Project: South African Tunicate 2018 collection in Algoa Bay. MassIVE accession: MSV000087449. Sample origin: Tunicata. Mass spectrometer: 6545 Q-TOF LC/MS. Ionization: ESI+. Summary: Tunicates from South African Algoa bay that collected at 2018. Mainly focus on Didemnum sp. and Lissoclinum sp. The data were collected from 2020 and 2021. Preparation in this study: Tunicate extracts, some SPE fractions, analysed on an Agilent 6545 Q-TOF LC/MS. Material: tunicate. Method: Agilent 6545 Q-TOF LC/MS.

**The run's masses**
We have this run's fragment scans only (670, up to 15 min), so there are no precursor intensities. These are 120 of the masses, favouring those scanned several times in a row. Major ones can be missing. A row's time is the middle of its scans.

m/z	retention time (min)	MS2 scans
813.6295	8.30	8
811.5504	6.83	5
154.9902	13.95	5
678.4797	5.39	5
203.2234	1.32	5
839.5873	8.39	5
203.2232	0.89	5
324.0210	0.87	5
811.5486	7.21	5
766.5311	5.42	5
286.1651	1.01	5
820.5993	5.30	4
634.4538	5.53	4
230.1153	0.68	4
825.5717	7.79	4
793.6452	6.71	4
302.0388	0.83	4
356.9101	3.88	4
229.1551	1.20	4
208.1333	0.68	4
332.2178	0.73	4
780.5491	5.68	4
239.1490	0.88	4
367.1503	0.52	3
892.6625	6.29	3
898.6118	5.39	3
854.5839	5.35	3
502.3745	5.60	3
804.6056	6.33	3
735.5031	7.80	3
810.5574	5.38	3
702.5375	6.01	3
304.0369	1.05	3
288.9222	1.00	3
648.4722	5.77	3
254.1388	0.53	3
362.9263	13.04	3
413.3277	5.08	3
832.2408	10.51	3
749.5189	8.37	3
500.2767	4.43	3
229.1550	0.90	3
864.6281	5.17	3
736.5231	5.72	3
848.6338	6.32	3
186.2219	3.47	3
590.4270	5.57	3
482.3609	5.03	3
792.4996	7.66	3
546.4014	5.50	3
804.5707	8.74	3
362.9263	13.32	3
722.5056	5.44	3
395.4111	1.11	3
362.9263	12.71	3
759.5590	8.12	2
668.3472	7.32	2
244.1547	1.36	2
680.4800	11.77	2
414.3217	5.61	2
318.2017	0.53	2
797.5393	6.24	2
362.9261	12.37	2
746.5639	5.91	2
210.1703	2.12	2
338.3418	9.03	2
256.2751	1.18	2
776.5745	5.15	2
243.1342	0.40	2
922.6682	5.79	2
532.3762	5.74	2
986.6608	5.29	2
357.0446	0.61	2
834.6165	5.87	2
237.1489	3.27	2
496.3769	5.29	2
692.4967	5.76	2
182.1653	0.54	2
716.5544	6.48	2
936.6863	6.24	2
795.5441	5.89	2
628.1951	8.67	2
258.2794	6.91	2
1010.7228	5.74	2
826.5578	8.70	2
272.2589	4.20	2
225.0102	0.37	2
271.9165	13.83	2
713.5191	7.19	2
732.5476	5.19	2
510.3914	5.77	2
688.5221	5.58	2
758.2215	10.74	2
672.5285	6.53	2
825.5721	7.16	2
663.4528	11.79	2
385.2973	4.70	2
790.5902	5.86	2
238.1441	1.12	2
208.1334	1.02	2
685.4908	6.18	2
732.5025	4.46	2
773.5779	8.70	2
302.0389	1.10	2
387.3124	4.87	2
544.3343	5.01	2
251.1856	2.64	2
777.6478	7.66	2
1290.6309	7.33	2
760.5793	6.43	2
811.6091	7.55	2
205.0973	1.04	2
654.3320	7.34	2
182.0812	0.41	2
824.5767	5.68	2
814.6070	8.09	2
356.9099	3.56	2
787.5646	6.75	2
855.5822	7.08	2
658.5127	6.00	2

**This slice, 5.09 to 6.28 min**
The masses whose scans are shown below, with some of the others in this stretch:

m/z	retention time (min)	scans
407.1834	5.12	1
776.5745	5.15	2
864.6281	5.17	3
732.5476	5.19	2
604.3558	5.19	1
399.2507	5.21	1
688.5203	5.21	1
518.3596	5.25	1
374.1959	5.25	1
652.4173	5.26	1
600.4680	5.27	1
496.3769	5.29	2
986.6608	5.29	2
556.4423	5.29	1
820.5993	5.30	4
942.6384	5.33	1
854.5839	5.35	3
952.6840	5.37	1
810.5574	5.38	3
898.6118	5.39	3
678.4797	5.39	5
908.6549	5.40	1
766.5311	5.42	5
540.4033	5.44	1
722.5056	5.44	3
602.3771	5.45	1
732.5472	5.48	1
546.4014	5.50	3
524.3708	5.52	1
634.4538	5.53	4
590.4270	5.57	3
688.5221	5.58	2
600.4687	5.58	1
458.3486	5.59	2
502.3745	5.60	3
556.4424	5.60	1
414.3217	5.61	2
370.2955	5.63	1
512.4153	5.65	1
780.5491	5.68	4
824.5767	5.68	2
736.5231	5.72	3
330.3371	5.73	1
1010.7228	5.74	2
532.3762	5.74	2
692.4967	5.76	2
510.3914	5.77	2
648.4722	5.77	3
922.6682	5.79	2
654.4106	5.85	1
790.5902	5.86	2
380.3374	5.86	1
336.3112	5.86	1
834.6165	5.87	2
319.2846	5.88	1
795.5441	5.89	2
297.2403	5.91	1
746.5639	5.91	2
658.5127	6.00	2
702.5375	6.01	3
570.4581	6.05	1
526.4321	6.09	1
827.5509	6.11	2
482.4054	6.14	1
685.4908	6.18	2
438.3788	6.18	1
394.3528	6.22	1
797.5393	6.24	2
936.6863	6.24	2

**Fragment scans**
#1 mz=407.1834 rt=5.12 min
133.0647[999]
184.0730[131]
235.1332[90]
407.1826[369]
Best ion formula, uncertain: C23H28NaO5+. This scan alone may not settle the call. Estimated probability 0.74.

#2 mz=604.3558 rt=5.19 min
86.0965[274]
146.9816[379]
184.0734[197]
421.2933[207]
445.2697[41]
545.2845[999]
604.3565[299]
Fragments: 545.2845 C25H47NaO9P+, 146.9816 C2H5NaO4P+. Tentatively the lipid PC 20:0;O (C28H56NO9P, [M+Na]+). Estimated probability 0.62.

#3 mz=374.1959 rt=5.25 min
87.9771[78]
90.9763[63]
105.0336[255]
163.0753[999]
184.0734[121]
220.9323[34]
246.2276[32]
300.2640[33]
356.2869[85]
Fragments: 163.0753 C10H11O2+, 105.0336 C7H5O+. Best ion formula, uncertain: C21H28NO5+. Estimated probability 0.81.
Possible structures for C21H24O5 [M+NH4]+ (probability):
CC(COC(C)C(C)OC(=O)c1ccccc1)OC(=O)c1ccccc1 (in silico) 12%
something else 88%

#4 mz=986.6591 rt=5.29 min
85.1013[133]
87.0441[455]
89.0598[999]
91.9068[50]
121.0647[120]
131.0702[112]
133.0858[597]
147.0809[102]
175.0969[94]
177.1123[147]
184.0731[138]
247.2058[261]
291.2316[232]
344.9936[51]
Assigned product ions: 133.0858 C6H13O3+, 89.0598 C4H9O2+, 87.0441 C4H7O2+. Tentatively CCCCCCCCCc1ccc(OCCOCCOCCOCCOCCOCCOCCOCCOCCOCCOCCOCCOCCOCCOCCOCCOCCO)cc1 (C49H92O18, [M+NH4]+). Estimated probability 0.58.
Possible structures for C49H92O18 [M+NH4]+ (probability):
CCCCCCCCCc1ccc(OCCOCCOCCOCCOCCOCCOCCOCCOCCOCCOCCOCCOCCOCCOCCOCCOCCO)cc1 58%
something else 42%

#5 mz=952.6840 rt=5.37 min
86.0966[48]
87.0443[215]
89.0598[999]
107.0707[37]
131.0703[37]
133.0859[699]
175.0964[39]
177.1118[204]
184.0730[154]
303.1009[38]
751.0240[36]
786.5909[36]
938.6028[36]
Assigned ions: 133.0859 C6H13O3+, 89.0598 C4H9O2+, 87.0443 C4H7O2+. [M+NH4]+ of C46H94O18; a weak lead is CCCCCCCCCCCCOCCOCCOCCOCCOCCOCCOCCOCCOCCOCCOCCOCCOCCOCCOCCOCCOCCO or something close to it. Estimated probability 0.53.

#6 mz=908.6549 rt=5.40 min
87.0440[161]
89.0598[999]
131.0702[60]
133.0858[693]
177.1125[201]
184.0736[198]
Fragment formulas: 133.0858 C6H13O3+, 89.0598 C4H9O2+. Likely formula C44H90O17 ([M+NH4]+, ion C44H94NO17+). Estimated probability 0.92. Class: Organooxygen compounds.

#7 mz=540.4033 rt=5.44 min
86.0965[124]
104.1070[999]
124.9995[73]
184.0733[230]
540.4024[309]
Peaks explained: 184.0733 C5H15NO4P+, 124.9995 C2H6O4P+, 104.1070 C5H14NO+, 86.0965 C5H12N+. The ion is C27H59NO7P+. Estimated probability 1.00. Class: Glycerophospholipids.

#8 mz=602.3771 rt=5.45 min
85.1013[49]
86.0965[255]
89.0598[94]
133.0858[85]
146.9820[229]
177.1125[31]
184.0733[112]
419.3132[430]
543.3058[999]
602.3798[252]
Assigned ions: 543.3058 C26H49NaO8P+, 419.3132 C24H44NaO4+, 146.9820 C2H5NaO4P+, 86.0965 C5H12N+. Likely formula C29H58NO8P ([M+Na]+, ion C29H58NNaO8P+). Estimated probability 0.93.

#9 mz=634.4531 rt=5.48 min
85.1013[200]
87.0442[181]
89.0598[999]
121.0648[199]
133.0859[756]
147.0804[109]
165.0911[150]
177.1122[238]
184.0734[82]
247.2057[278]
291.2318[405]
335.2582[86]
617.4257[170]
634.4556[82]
Nonoxynol-9, C33H60O10, [M+NH4]+, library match (level 2). SMILES CCCCCCCCCc1ccc(OCCOCCOCCOCCOCCOCCOCCOCCOCCO)cc1

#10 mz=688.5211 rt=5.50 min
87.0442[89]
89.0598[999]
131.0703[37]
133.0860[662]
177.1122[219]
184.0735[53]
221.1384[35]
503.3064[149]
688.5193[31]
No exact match. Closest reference: Polidocanol, CCCCCCCCCCCCOCCOCCOCCOCCOCCOCCOCCOCCOCCO ([M+NH4]+ 600.4681), shifted by +88.0524 (+C4H8O2). 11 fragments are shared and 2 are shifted. Ion C34H74NO12+, neutral C34H70O12. The scaffold is a hypothesis.

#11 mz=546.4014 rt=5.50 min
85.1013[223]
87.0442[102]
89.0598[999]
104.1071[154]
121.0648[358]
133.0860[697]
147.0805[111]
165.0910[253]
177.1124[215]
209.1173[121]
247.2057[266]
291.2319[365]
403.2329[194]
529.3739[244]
Assigned product ions: 529.3739 C29H53O8+, 291.2319 C19H31O2+, 247.2057 C17H27O+, 165.0910 C10H13O2+, 121.0648 C8H9O+, 85.1013 C6H13+. The ion is C29H56NO8+. Estimated probability 1.00.

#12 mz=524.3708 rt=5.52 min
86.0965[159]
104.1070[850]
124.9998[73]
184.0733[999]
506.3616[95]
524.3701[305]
[M+H]+ of LPC 18:0, C26H54NO7P (rule-based lipid annotation).

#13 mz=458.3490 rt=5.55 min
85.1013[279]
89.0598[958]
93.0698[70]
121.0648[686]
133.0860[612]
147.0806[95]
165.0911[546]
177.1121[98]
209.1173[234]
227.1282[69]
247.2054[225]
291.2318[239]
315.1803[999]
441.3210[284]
Fragment formulas: 315.1803 C16H27O6+, 121.0648 C8H9O+. Likely formula C25H44O6 ([M+NH4]+, ion C25H48NO6+). Estimated probability 1.00.
Possible structures for C25H44O6 [M+NH4]+ (probability):
CCCCCCC(C)(C)c1ccc(OCCOCCOCCOCCOCCO)cc1 28%
CCCCCCCCCc1ccc(OCCOCCOCCOCCOCCO)cc1 14%
something else 58%

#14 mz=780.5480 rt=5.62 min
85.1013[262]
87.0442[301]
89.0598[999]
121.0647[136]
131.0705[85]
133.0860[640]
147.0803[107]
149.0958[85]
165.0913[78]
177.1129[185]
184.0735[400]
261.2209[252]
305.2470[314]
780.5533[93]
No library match. No confident formula. Small ions: 133.0860 C6H13O3+, 121.0647 C8H9O+, 89.0598 C4H9O2+, 87.0442 C4H7O2+, 85.1013 C6H13+.

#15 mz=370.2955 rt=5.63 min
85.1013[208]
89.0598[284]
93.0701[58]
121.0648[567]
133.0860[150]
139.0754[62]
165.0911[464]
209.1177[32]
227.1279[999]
Assigned product ions: 227.1279 C12H19O4+, 121.0648 C8H9O+. Likely formula C21H36O4 ([M+NH4]+, ion C21H40NO4+). Estimated probability 0.99.
Possible structures for C21H36O4 [M+NH4]+ (probability):
CCCCCCC(C)(C)c1ccc(OCCOCCOCCO)cc1 29%
something else 71%

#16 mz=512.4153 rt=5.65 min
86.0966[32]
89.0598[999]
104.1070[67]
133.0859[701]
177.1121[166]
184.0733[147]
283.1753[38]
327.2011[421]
Likely formula C26H54O8 ([M+NH4]+, ion C26H58NO8+). Estimated probability 0.96. Class: Organooxygen compounds.

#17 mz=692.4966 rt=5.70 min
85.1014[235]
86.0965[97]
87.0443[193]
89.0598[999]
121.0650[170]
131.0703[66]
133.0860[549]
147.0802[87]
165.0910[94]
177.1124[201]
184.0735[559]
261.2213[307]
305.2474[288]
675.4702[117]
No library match. No confident formula. Precursor loses NH3 to 675.4702. Small ions: 133.0860 C6H13O3+, 121.0650 C8H9O+, 89.0598 C4H9O2+, 87.0443 C4H7O2+, 85.1014 C6H13+.

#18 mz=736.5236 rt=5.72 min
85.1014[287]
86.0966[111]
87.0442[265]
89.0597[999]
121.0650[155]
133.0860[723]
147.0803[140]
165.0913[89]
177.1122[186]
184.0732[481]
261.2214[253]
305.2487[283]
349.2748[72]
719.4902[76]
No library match. No confident formula. Small ions: 133.0860 C6H13O3+, 121.0650 C8H9O+, 89.0597 C4H9O2+, 87.0442 C4H7O2+, 85.1014 C6H13+.

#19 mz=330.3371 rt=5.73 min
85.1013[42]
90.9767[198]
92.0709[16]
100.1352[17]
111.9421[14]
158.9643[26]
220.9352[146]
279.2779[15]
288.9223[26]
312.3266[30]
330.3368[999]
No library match. No confident formula. Precursor loses H2O to 312.3266. Small ions: 92.0709 C3H10NO2+, 85.1013 C6H13+.

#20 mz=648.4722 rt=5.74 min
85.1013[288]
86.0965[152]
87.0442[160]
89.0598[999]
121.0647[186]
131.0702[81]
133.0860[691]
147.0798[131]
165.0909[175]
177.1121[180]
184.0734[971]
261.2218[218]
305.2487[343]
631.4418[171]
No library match. No confident formula. Small ions: 133.0860 C6H13O3+, 121.0647 C8H9O+, 89.0598 C4H9O2+, 87.0442 C4H7O2+, 85.1013 C6H13+.

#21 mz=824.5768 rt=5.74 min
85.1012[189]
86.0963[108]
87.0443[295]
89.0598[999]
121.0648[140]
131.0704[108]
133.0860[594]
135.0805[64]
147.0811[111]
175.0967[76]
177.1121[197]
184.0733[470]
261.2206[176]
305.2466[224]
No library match. No confident formula. Small ions: 133.0860 C6H13O3+, 121.0648 C8H9O+, 89.0598 C4H9O2+, 87.0443 C4H7O2+, 85.1012 C6H13+.

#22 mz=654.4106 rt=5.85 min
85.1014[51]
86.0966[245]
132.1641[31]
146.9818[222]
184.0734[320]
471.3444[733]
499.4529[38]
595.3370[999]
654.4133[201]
Fragment formulas: 595.3370 C30H53NaO8P+, 86.0966 C5H12N+. Best ion formula, uncertain: C33H62NNaO8P+.

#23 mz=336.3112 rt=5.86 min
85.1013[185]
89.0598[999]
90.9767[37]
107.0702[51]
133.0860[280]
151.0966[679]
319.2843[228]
Fragment formulas: 319.2843 C18H39O4+, 151.0966 C6H15O4+. [M+NH4]+ of C18H38O4; probably Triethylene Glycol Monododecyl Ether, CCCCCCCCCCCCOCCOCCOCCO or a near isomer. Estimated probability 0.72.

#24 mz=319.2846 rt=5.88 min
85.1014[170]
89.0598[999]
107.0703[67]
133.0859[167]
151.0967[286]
Elutes with scan 23, and together they fit one molecule, C18H38O4, as [M+NH4]+ there and [M+H]+ here. Fragments: 151.0967 C6H15O4+, 85.1014 C6H13+. C18H38O4, [M+H]+: Triethylene Glycol Monododecyl Ether or an isomer (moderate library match). CCCCCCCCCCCCOCCOCCOCCO The spectrum does not place double bonds or branches.

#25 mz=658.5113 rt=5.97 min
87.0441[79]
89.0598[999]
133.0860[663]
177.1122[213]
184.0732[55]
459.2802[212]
Fragment formulas: 459.2802 C20H43O11+, 177.1122 C8H17O4+, 133.0860 C6H13O3+, 89.0598 C4H9O2+. Likely formula C33H68O11 ([M+NH4]+, ion C33H72NO11+). Estimated probability 0.78. Class: Organooxygen compounds.
Possible structures for C33H68O11 [M+NH4]+ (probability):
C13-Alcohol-10-ethoxylate, CCCCCCCCCCCCCOCCOCCOCCOCCOCCOCCOCCOCCOCCOCCO 23%
CCCCCCCCCCCC(C)OCCOCCOCCOCCOCCOCCOCCOCCOCCOCCO 20%
CC(C)CCCCCCCCCCOCCOCCOCCOCCOCCOCCOCCOCCOCCOCCO 5%
something else 52%

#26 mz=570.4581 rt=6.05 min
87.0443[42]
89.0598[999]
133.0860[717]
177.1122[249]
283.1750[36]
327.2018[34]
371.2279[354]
Fragment formulas: 133.0860 C6H13O3+, 89.0598 C4H9O2+. Likely formula C29H60O9 ([M+NH4]+, ion C29H64NO9+). Estimated probability 0.96.
Possible structures for C29H60O9 [M+NH4]+ (probability):
CCCCCCCCCCCC(C)OCCOCCOCCOCCOCCOCCOCCOCCO 26%
CCCCCCCCCCCCCOCCOCCOCCOCCOCCOCCOCCOCCO 14%
CCCCCCCCCCC(CC)OCCOCCOCCOCCOCCOCCOCCOCCO (in silico) 4%
CCCCCCC(CCCCCC)OCCOCCOCCOCCOCCOCCOCCOCCO (in silico) 3%
something else 53%

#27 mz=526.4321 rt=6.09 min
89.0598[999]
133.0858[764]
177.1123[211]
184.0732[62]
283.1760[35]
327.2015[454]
Likely formula C27H56O8 ([M+NH4]+, ion C27H60NO8+). Estimated probability 0.99.
Possible structures for C27H56O8 [M+NH4]+ (probability):
CCCCCCCCCCCCCOCCOCCOCCOCCOCCOCCOCCO 19%
CCCCCCCCCCCC(C)OCCOCCOCCOCCOCCOCCOCCO (in silico) 10%
something else 71%

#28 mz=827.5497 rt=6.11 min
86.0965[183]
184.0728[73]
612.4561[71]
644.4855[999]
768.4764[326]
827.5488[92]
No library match. No confident formula. Precursor loses C3H9N to 768.4764. Small ions: 86.0965 C5H12N+.

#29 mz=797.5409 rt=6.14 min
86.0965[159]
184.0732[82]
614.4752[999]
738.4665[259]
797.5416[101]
Peaks explained: 738.4665 C38H70NNaO9P+, 86.0965 C5H12N+. [M+Na]+ of C41H79N2O9P; a weak lead is SM(d16:1/PGF1alpha), CCCCCCCCCCCC=CC(O)C(COP(=O)([O-])OCC[N+](C)(C)C)NC(=O)CCCCCCC1C(O)CC(O)C1C=CC(O)CCCCC or something close to it. Estimated probability 0.50.
Possible structures for C41H79N2O9P [M+Na]+ (probability):
SM(d16:1/PGF1alpha), CCCCCCCCCCCC=CC(O)C(COP(=O)([O-])OCC[N+](C)(C)C)NC(=O)CCCCCCC1C(O)CC(O)C1C=CC(O)CCCCC 12%
CCCCCCCCCCCCCCCC(O)C(COP(=O)([O-])OCC[N+](C)(C)C)NC(=O)CC=CCC1C(O)CC(O)C1C=CC(O)CCCCC 8%
something else 80%

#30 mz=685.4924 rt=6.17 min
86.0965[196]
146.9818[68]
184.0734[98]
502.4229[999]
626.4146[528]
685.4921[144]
Fragment formulas: 626.4146 C32H62NNaO7P+, 502.4229 C30H57NNaO3+, 86.0965 C5H12N+. Lipid SM 30:1;O3 (C35H71N2O7P, [M+Na]+); chains and positions are not fixed. Estimated probability 0.94.

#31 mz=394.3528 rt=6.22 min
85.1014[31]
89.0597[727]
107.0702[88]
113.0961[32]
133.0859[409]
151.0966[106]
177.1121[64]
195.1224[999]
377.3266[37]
Fragments: 195.1224 C8H19O5+, 151.0966 C6H15O4+, 107.0702 C4H11O3+. Likely formula C21H44O5 ([M+NH4]+, ion C21H48NO5+). Estimated probability 0.98.
Possible structures for C21H44O5 [M+NH4]+ (probability):
2-[2-[2-(2-tridecoxyethoxy)ethoxy]ethoxy]ethanol, CCCCCCCCCCCCCOCCOCCOCCOCCO 13%
2-[2-[2-(2-tridecan-7-yloxyethoxy)ethoxy]ethoxy]ethanol, CCCCCCC(CCCCCC)OCCOCCOCCOCCO 6%
CCCCCCCCCCCC(C)OCCOCCOCCOCCO (in silico) 4%
something else 77%

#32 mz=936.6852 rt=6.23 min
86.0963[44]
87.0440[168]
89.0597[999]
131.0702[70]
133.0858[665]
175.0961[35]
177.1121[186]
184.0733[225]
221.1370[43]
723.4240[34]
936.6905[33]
Assigned product ions: 177.1121 C8H17O4+, 133.0858 C6H13O3+, 89.0597 C4H9O2+. [M+NH4]+ of C46H94O17; a weak lead is CCCCCCCCCCCCCCOCCOCCOCCOCCOCCOCCOCCOCCOCCOCCOCCOCCOCCOCCOCCOCCO or something close to it. Estimated probability 0.51.
Possible structures for C46H94O17 [M+NH4]+ (probability):
CCCCCCCCCCCCCCOCCOCCOCCOCCOCCOCCOCCOCCOCCOCCOCCOCCOCCOCCOCCOCCO 41%
something else 59%

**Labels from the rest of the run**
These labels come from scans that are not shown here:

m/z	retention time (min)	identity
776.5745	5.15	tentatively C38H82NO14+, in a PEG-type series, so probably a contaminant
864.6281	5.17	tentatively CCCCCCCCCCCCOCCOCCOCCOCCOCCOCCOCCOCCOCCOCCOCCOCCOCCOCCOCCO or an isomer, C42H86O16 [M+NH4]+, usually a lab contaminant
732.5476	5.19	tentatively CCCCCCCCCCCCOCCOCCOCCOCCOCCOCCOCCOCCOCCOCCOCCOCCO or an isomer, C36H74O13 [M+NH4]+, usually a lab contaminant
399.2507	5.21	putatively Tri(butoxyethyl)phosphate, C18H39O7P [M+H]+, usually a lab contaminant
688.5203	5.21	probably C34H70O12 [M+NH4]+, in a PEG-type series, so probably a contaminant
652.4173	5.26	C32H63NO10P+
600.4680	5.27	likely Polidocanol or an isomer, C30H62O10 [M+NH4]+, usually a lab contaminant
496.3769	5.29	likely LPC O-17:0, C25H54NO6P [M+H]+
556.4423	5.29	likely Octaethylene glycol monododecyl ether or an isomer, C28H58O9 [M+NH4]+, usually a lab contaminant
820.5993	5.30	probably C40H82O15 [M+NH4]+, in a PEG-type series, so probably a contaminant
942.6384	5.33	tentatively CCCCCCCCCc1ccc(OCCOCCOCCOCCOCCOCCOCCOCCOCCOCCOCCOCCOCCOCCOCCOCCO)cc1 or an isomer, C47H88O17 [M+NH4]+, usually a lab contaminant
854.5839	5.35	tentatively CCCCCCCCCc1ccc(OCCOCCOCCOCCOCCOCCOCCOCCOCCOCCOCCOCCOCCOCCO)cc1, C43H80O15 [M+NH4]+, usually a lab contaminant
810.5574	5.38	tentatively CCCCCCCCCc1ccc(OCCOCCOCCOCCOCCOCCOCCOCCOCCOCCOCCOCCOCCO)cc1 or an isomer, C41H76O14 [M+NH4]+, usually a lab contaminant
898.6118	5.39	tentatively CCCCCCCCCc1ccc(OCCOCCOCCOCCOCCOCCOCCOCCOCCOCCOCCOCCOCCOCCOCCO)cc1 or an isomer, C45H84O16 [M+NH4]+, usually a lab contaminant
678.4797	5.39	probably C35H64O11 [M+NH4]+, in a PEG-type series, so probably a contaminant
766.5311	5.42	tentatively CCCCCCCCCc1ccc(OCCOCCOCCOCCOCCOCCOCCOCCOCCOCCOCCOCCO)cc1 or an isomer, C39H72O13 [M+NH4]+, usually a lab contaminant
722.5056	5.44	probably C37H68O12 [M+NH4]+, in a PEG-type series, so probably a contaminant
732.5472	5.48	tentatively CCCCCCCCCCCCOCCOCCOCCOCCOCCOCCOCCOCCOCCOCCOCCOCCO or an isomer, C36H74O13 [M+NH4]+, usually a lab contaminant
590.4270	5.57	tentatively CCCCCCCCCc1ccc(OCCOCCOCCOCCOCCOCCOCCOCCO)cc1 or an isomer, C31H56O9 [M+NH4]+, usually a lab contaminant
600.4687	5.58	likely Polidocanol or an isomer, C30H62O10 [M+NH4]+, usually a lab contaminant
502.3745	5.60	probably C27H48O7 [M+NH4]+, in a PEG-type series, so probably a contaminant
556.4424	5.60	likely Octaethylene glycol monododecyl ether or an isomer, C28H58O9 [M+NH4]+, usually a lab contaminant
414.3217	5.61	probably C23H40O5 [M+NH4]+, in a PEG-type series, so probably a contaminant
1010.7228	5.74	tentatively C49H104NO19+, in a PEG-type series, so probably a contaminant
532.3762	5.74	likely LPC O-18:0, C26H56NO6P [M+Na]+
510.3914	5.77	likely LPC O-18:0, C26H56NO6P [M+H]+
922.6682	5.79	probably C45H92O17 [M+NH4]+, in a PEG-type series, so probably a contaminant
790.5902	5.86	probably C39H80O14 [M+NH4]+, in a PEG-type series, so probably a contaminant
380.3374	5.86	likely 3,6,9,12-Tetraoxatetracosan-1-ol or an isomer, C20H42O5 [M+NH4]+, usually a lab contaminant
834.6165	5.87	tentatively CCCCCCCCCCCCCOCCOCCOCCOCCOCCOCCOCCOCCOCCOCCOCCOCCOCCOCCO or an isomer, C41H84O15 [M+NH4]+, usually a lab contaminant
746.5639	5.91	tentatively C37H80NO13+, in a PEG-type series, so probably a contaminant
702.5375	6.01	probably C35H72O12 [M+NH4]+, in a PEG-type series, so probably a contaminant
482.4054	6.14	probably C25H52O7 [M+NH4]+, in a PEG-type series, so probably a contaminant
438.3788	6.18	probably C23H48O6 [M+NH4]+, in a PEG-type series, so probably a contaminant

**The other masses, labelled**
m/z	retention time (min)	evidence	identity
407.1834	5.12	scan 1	tentatively C23H28NaO5+
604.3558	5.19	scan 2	tentatively PC 20:0;O, C28H56NO9P [M+Na]+
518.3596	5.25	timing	probably [M+Na]+ of the molecule that gives 496.3769 (likely LPC O-17:0)
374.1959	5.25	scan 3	tentatively C21H28NO5+
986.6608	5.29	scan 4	tentatively CCCCCCCCCc1ccc(OCCOCCOCCOCCOCCOCCOCCOCCOCCOCCOCCOCCOCCOCCOCCOCCOCCO)cc1, C49H92O18 [M+NH4]+, usually a lab contaminant
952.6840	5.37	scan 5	tentatively CCCCCCCCCCCCOCCOCCOCCOCCOCCOCCOCCOCCOCCOCCOCCOCCOCCOCCOCCOCCOCCO or an isomer, C46H94O18 [M+NH4]+, usually a lab contaminant
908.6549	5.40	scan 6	probably C44H90O17 [M+NH4]+, in a PEG-type series, so probably a contaminant
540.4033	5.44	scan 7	C27H59NO7P+
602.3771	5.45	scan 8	probably C29H58NO8P [M+Na]+
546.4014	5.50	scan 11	C29H56NO8+, in a PEG-type series, so probably a contaminant
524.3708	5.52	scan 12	LPC 18:0, C26H54NO7P [M+H]+
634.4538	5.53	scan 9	putatively Nonoxynol-9, C33H60O10 [M+NH4]+, usually a lab contaminant
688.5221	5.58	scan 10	probably C34H70O12 [M+NH4]+, in a PEG-type series, so probably a contaminant
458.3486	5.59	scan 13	probably C25H44O6 [M+NH4]+, in a PEG-type series, so probably a contaminant
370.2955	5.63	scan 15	probably C21H36O4 [M+NH4]+, in a PEG-type series, so probably a contaminant
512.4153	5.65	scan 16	probably C26H54O8 [M+NH4]+, in a PEG-type series, so probably a contaminant
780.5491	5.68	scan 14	unlabelled
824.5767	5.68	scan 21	unlabelled
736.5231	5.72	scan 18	unlabelled
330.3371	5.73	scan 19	unlabelled
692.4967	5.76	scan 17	unlabelled
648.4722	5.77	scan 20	unlabelled
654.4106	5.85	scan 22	tentatively C33H62NNaO8P+
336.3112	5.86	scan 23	likely Triethylene Glycol Monododecyl Ether or an isomer, C18H38O4 [M+NH4]+, usually a lab contaminant
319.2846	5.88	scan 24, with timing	probably [M+H]+ of the molecule that gives 336.3112 (likely Triethylene Glycol Monododecyl Ether or an isomer), usually a lab contaminant
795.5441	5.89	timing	probably [M+Na]+ of the molecule that gives 790.5902 (C39H80O14), in a PEG-type series, so probably a contaminant
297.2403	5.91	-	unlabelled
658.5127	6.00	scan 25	probably C33H68O11 [M+NH4]+, in a PEG-type series, so probably a contaminant
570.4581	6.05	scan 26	probably C29H60O9 [M+NH4]+, in a PEG-type series, so probably a contaminant
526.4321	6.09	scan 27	probably C27H56O8 [M+NH4]+, in a PEG-type series, so probably a contaminant
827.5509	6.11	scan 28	unlabelled
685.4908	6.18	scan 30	SM 30:1;O3, C35H71N2O7P [M+Na]+
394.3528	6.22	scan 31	probably C21H44O5 [M+NH4]+, in a PEG-type series, so probably a contaminant
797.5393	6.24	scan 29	tentatively SM(d16:1/PGF1alpha) or an isomer, C41H79N2O9P [M+Na]+
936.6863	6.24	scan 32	tentatively CCCCCCCCCCCCCCOCCOCCOCCOCCOCCOCCOCCOCCOCCOCCOCCOCCOCCOCCOCCOCCO or an isomer, C46H94O17 [M+NH4]+, usually a lab contaminant

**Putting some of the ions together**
- At 5.29 min, 2 masses probably come from one molecule, likely LPC O-17:0 (C25H54NO6P): 496.3769 [M+H]+ and 518.3596 [M+Na]+.
- At 5.86 min, 2 masses probably come from one molecule, C39H80O14, in a PEG-type series, so probably a contaminant: 790.5902 [M+NH4]+ and 795.5441 [M+Na]+.
- At 5.86 min, 2 masses probably come from one molecule, likely Triethylene Glycol Monododecyl Ether or an isomer (C18H38O4), usually a lab contaminant: 336.3112 [M+NH4]+ and 319.2846 [M+H]+.